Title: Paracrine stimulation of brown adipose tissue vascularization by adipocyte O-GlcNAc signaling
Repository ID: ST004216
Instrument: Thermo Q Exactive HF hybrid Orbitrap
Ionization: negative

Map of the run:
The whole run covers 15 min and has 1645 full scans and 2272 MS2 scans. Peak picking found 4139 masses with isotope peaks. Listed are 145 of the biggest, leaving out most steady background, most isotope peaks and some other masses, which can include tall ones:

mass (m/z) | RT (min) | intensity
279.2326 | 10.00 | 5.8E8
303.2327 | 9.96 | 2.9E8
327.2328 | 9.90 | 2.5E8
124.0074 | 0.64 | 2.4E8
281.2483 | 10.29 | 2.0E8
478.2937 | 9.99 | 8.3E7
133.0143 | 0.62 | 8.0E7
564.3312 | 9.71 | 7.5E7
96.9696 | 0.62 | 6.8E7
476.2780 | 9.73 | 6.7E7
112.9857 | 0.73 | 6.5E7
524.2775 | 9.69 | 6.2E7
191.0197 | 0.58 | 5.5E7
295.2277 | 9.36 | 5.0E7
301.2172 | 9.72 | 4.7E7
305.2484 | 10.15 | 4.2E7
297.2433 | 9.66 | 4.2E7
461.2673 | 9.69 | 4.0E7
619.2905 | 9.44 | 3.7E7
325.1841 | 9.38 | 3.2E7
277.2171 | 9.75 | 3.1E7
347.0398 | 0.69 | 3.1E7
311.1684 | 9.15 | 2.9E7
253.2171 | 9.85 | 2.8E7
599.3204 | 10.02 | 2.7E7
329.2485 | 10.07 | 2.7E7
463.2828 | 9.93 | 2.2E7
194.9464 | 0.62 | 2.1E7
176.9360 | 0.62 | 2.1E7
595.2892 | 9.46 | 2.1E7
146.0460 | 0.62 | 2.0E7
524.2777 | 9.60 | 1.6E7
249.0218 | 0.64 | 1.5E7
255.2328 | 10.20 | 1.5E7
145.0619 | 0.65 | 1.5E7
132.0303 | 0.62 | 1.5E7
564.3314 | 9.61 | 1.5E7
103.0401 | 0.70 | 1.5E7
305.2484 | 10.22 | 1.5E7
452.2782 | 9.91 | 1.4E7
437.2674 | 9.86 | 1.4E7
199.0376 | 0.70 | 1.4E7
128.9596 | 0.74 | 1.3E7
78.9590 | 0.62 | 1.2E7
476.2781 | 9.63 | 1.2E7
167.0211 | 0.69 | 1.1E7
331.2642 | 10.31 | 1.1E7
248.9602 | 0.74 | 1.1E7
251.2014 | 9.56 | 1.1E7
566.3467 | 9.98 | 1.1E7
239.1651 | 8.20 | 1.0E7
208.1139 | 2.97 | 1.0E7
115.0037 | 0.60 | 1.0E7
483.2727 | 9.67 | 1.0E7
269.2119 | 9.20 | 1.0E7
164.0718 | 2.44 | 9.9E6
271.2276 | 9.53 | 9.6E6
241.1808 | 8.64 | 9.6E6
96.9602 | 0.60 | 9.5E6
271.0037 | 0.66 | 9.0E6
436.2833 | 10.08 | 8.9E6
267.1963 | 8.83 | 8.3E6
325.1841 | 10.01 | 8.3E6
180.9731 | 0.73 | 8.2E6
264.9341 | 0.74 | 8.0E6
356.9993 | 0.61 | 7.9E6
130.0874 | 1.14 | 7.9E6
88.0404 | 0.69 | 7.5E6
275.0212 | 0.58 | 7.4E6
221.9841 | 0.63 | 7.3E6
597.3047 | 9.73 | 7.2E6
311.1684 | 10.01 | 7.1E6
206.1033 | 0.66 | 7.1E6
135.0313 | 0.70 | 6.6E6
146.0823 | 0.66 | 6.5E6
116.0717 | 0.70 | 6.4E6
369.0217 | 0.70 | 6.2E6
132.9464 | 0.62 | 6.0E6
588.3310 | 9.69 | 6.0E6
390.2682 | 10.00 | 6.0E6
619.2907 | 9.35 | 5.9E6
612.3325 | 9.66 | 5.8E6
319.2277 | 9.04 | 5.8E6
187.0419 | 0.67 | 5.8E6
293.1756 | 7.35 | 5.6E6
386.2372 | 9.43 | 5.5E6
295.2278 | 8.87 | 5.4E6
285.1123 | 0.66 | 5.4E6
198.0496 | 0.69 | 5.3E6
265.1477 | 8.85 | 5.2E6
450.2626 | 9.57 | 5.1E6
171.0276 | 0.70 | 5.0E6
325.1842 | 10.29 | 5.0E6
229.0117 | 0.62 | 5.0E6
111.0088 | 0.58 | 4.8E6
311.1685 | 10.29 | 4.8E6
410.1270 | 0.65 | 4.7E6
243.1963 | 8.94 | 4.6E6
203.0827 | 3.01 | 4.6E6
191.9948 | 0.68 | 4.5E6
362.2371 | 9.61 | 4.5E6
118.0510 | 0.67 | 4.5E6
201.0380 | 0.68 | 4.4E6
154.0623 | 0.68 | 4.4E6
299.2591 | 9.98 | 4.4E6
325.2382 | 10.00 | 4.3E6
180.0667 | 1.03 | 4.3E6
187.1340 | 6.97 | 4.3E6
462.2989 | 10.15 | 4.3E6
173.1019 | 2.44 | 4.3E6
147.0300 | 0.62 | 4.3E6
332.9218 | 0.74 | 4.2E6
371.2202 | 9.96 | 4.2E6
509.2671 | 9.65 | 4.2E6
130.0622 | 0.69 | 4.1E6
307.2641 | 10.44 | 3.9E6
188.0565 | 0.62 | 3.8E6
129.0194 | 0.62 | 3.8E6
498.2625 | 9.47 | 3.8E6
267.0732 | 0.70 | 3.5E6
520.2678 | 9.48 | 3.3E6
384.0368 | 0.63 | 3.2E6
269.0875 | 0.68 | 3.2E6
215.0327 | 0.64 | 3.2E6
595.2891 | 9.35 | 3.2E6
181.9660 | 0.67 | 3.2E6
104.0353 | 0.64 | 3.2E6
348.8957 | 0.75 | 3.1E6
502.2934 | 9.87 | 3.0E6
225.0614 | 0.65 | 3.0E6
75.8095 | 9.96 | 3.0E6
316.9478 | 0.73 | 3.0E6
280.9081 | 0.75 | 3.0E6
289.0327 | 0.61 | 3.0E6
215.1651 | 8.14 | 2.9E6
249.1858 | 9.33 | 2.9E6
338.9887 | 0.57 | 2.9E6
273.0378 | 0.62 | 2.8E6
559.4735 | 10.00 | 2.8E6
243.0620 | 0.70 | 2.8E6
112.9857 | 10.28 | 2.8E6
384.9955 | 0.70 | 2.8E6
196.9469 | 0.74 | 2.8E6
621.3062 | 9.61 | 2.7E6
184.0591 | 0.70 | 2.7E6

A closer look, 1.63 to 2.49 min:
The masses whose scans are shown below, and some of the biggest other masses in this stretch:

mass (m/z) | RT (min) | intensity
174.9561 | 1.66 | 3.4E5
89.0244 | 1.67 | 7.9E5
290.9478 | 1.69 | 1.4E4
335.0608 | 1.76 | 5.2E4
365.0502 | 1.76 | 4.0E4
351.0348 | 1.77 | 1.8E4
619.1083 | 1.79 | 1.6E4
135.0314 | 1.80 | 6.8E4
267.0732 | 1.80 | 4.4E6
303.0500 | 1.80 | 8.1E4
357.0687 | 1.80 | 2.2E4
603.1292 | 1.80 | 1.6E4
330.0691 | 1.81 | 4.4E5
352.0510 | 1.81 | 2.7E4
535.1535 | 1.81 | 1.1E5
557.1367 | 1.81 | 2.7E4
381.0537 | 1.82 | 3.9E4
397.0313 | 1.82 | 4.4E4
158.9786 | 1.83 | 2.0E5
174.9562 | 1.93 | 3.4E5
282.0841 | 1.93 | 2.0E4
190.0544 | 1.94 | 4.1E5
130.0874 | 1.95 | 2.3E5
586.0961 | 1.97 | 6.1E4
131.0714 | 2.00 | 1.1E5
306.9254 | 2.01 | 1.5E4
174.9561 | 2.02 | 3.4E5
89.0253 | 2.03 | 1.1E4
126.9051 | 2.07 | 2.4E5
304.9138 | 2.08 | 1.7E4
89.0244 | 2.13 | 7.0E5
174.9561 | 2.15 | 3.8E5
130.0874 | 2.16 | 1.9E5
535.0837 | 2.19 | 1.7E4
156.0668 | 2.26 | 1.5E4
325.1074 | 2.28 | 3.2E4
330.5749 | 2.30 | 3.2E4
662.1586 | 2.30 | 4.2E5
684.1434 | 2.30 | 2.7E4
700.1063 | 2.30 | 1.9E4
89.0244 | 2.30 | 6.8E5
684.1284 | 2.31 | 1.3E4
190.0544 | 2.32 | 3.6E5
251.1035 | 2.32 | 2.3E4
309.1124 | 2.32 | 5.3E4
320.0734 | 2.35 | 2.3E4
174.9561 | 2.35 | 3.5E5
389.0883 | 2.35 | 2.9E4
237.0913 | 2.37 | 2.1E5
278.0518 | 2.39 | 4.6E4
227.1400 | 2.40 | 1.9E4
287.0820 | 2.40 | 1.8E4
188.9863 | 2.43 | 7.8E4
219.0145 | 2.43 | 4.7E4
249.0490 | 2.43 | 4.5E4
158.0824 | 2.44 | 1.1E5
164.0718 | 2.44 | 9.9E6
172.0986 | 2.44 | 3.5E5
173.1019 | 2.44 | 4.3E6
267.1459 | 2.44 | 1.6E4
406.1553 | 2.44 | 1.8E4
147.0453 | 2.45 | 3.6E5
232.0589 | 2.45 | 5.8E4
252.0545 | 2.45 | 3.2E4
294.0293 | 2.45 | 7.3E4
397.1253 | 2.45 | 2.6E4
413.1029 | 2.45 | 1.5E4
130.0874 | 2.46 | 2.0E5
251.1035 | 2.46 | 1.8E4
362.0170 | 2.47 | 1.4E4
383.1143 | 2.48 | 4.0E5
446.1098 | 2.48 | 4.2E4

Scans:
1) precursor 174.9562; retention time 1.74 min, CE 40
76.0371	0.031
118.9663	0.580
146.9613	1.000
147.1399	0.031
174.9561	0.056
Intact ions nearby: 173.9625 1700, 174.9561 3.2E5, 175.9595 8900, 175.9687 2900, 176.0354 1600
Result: Reads as inorganic or metal-containing ion. This scan alone may not settle the call.

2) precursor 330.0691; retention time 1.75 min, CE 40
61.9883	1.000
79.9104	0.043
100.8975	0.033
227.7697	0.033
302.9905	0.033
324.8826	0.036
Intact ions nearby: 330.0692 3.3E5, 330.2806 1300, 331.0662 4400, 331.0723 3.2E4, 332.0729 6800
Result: Unknown.

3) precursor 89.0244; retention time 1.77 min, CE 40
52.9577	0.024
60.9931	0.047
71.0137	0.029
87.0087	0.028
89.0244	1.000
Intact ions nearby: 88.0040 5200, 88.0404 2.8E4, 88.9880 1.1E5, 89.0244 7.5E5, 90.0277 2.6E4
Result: [M-H]- of C3H6O3; a weak lead is Dihydroxyacetone, O=C(CO)CO or something close to it.
Chance of each structure for C3H6O3 [M-H]-:
0.47 Dihydroxyacetone, O=C(CO)CO
0.19 Lactic acid, CC(O)C(=O)O
0.11 Glyceraldehyde, O=CC(O)CO
0.23 not listed
Fragment ions:
89.0244 C3H5O3- (precursor)
71.0137 C3H3O2- loss of H2O
60.9931 CHO3- loss of C2H4

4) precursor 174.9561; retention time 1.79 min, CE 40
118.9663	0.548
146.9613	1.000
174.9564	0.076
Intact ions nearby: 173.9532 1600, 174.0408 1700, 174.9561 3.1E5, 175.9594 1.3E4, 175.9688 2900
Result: Reads as inorganic or metal-containing ion.

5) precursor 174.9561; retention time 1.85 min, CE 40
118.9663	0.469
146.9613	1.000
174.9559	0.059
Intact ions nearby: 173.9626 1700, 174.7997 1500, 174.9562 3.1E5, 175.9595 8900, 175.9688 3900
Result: Likely calcium adduct ion: CaC3H3O6-. This scan alone may not settle the call.

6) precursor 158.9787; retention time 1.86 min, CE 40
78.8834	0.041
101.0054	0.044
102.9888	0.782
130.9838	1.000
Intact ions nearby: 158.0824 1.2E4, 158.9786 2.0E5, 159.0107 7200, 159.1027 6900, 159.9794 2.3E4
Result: Likely magnesium adduct ion: MgC3H3O6-. This scan alone may not settle the call.

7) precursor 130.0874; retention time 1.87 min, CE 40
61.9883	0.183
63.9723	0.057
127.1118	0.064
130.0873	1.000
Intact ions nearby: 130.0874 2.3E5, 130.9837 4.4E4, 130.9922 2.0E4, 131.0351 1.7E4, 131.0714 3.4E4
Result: Composition C6H12NO2-; not identified further.

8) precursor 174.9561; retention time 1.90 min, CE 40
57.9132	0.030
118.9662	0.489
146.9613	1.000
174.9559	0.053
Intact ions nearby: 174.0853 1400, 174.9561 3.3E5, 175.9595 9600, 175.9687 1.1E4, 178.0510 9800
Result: Reads as inorganic or metal-containing ion.

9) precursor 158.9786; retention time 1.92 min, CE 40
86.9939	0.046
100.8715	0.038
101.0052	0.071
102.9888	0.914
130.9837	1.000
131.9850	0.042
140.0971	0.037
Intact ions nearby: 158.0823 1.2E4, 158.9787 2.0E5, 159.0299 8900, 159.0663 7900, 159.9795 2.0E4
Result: Likely magnesium adduct ion: MgC3H3O6-. This scan alone may not settle the call.

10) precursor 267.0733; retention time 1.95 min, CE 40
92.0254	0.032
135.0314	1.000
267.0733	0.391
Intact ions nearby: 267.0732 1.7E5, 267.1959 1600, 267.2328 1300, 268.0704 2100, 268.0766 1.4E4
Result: [M-H]- of C10H12N4O5; a weak lead is Inosine, O=c1nc[nH]c2c1ncn2C1OC(CO)C(O)C1O or something close to it.
Fragment ions:
267.0733 C10H11N4O5- (precursor)
135.0314 C5H3N4O-

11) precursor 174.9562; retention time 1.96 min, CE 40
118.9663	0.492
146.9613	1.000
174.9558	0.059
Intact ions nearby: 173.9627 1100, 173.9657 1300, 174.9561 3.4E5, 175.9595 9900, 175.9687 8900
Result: Reads as inorganic or metal-containing ion. This scan alone may not settle the call.

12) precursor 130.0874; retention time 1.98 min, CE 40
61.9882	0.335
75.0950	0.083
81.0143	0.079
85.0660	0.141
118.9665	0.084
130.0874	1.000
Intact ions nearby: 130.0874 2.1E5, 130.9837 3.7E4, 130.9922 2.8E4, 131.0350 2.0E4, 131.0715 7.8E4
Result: Composition C6H12NO2-; not identified further.

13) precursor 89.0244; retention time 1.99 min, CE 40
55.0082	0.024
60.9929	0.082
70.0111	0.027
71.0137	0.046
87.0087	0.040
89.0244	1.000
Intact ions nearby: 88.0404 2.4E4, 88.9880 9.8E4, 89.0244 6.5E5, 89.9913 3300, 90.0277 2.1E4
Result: [M-H]- of C3H6O3; a weak lead is Dihydroxyacetone, O=C(CO)CO or something close to it.
Chance of each structure for C3H6O3 [M-H]-:
0.47 Dihydroxyacetone, O=C(CO)CO
0.08 Lactic acid, CC(O)C(=O)O
0.07 Glyceraldehyde, O=CC(O)CO
0.38 not listed
Fragment ions:
89.0244 C3H5O3- (precursor)
71.0137 C3H3O2- loss of H2O
60.9929 CHO3- loss of C2H4

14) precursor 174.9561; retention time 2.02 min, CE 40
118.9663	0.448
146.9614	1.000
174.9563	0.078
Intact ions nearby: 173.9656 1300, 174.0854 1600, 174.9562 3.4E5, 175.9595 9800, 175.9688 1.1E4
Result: Reads as inorganic or metal-containing ion. This scan alone may not settle the call.

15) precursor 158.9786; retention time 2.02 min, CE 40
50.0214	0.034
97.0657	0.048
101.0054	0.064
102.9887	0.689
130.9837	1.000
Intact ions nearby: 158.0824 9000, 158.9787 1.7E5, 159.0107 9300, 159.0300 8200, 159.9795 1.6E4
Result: Likely magnesium adduct ion: MgC3H3O6-. This scan alone may not settle the call.

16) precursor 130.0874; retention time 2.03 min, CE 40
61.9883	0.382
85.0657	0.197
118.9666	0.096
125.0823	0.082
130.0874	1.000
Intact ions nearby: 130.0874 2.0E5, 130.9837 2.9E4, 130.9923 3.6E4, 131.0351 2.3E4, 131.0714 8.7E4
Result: Composition C6H12NO2-; not identified further.

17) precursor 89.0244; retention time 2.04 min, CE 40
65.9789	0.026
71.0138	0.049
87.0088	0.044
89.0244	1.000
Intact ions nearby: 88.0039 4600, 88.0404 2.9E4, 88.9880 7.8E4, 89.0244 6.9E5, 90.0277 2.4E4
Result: Ion C3H5O3-, likely [M-H]- of C3H6O3; structure open.

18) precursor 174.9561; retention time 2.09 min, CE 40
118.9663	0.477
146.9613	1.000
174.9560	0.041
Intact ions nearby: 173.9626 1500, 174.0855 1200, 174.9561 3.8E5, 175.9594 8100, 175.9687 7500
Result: Reads as inorganic or metal-containing ion.

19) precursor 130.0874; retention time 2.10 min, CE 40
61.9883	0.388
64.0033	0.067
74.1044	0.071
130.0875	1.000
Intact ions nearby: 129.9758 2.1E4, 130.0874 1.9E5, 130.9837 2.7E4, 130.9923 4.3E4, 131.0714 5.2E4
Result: Composition C6H12NO2-; not identified further.

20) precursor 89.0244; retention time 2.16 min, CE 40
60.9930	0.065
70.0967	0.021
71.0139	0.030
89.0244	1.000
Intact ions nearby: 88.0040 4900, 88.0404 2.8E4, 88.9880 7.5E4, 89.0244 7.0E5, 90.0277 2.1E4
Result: Ion C3H5O3-, likely [M-H]- of C3H6O3; structure open.
Chance of each structure for C3H6O3 [M-H]-:
0.27 3-methyloxirane-2,2-diol, CC1OC1(O)O
0.16 Lactic acid, CC(O)C(=O)O
0.11 prop-1-ene-1,1,2-triol, CC(O)=C(O)O
0.10 Dihydroxyacetone, O=C(CO)CO
0.36 not listed
Fragment ions:
89.0244 C3H5O3- (precursor)
71.0139 C3H3O2- loss of H2O
60.9930 CHO3- loss of C2H4

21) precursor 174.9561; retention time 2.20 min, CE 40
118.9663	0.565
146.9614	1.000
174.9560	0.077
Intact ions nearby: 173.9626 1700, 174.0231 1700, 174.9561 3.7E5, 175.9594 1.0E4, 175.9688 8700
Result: Reads as inorganic or metal-containing ion.

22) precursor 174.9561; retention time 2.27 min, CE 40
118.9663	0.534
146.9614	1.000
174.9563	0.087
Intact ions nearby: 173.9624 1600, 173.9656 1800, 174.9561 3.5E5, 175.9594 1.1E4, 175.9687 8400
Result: Reads as inorganic or metal-containing ion. This scan alone may not settle the call.

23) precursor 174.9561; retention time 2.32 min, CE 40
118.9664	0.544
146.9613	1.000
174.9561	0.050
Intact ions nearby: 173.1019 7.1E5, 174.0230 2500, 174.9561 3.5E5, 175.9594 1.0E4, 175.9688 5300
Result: Reads as inorganic or metal-containing ion. This scan alone may not settle the call.

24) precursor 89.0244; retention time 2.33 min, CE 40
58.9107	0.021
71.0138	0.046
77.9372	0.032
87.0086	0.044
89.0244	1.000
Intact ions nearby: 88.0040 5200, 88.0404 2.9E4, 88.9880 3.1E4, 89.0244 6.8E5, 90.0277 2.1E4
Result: [M-H]- of C3H6O3; a weak lead is Dihydroxyacetone, O=C(CO)CO or something close to it.

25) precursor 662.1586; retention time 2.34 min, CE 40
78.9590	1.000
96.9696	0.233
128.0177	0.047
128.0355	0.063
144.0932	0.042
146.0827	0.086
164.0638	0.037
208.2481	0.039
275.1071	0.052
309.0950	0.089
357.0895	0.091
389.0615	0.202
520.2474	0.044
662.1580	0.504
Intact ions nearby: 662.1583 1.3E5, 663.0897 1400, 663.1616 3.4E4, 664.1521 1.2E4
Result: No confident match or formula.

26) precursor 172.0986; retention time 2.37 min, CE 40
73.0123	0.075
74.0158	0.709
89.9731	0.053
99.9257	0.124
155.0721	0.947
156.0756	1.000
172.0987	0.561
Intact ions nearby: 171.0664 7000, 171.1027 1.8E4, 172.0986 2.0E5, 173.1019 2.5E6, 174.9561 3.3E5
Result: Precursor loses NH3 to 155.0721.

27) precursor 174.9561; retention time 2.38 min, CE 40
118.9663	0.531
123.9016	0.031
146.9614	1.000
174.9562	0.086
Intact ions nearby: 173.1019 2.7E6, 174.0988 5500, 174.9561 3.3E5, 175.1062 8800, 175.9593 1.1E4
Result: Reads as inorganic or metal-containing ion.

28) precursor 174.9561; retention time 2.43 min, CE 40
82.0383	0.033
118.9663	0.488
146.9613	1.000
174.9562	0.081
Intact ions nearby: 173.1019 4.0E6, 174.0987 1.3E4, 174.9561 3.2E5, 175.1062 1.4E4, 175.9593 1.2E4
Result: Reads as inorganic or metal-containing ion.

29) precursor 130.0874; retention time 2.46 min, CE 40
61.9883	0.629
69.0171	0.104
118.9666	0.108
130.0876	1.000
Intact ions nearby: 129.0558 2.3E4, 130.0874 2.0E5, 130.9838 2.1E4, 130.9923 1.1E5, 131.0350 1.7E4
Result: Composition C6H12NO2-; not identified further.

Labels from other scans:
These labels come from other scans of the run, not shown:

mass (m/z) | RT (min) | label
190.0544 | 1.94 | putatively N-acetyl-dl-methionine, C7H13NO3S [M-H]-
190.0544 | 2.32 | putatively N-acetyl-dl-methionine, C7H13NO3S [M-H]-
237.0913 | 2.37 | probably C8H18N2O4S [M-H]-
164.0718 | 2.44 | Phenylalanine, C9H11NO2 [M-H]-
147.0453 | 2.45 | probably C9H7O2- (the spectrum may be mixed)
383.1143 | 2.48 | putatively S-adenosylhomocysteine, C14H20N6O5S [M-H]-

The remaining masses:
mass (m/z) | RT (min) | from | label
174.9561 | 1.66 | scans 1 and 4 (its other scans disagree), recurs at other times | probably an inorganic or metal-containing ion (perhaps background, or a peak's tail)
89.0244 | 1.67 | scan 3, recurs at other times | tentatively Dihydroxyacetone or an isomer, C3H6O3 [M-H]- (perhaps background, or a peak's tail)
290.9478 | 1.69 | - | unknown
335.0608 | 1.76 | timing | probably [M-H+HCOONa]- of the molecule that gives 267.0732 (tentatively Inosine or an isomer)
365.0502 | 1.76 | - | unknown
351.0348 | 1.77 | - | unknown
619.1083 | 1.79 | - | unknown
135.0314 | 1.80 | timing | probably an in-source fragment of the molecule that gives 267.0732 (tentatively Inosine or an isomer)
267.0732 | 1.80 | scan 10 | tentatively Inosine or an isomer, C10H12N4O5 [M-H]-
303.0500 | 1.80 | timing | probably [M+Cl]- of the molecule that gives 267.0732 (tentatively Inosine or an isomer)
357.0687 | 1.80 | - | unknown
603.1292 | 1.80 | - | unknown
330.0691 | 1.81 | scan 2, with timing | probably [M+NO3]- of the molecule that gives 267.0732 (tentatively Inosine or an isomer)
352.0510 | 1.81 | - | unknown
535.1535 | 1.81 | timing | probably [2M-H]- of the molecule that gives 267.0732 (tentatively Inosine or an isomer)
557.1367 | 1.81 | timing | probably [2M+Na-2H]- of the molecule that gives 267.0732 (tentatively Inosine or an isomer)
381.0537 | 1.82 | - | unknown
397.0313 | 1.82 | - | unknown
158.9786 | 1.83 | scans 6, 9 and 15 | probably a magnesium adduct ion
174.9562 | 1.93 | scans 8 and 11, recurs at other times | probably an inorganic or metal-containing ion (perhaps background, or a peak's tail)
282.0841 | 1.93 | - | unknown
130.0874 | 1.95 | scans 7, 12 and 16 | probably C6H12NO2-
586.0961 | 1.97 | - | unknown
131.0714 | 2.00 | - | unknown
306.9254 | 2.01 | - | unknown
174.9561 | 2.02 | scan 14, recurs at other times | probably an inorganic or metal-containing ion (perhaps background, or a peak's tail)
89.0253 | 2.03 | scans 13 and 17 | tentatively Dihydroxyacetone or an isomer, C3H6O3 [M-H]-
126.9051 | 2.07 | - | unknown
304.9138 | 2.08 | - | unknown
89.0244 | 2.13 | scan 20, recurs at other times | probably C3H6O3 [M-H]- (perhaps background, or a peak's tail)
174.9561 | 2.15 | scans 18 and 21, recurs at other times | probably an inorganic or metal-containing ion (perhaps background, or a peak's tail)
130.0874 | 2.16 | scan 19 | probably C6H12NO2-
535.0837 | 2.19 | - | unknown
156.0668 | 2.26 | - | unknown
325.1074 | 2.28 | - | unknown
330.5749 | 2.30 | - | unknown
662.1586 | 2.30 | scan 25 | unknown
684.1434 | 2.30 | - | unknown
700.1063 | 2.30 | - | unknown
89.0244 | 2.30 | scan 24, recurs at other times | tentatively Dihydroxyacetone or an isomer, C3H6O3 [M-H]- (perhaps background, or a peak's tail)
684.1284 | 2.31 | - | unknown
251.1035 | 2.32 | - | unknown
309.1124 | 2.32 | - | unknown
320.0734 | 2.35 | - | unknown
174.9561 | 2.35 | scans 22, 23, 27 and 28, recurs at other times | probably an inorganic or metal-containing ion (perhaps background, or a peak's tail)
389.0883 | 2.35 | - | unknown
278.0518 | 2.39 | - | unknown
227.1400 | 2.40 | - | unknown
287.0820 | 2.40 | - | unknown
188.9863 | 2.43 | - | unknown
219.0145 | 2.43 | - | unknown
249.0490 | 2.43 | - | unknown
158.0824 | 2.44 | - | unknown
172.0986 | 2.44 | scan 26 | unknown
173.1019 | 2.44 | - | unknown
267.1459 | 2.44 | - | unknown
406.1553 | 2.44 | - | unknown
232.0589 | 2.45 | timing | probably [M-H+HCOONa]- of the molecule that gives 164.0718 (Phenylalanine)
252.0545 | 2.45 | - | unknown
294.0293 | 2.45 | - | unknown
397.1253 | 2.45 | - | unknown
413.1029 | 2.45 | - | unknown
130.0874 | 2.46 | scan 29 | probably C6H12NO2-
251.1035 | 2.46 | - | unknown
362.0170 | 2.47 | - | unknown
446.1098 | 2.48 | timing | probably [M+NO3]- of the molecule that gives 383.1143 (putatively S-adenosylhomocysteine)

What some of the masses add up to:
- At 1.80 min, 7 masses probably come from one molecule, tentatively Inosine or an isomer (C10H12N4O5): 267.0732 [M-H]-, 303.0500 [M+Cl]-, 330.0691 [M+NO3]-, 335.0608 [M-H+HCOONa]-, 535.1535 [2M-H]-, 557.1367 [2M+Na-2H]- and 135.0314 fragment.
- At 2.44 min, 2 masses probably come from one molecule, Phenylalanine (C9H11NO2): 164.0718 [M-H]- and 232.0589 [M-H+HCOONa]-.
- At 2.48 min, 2 masses probably come from one molecule, putatively S-adenosylhomocysteine (C14H20N6O5S): 383.1143 [M-H]- and 446.1098 [M+NO3]-.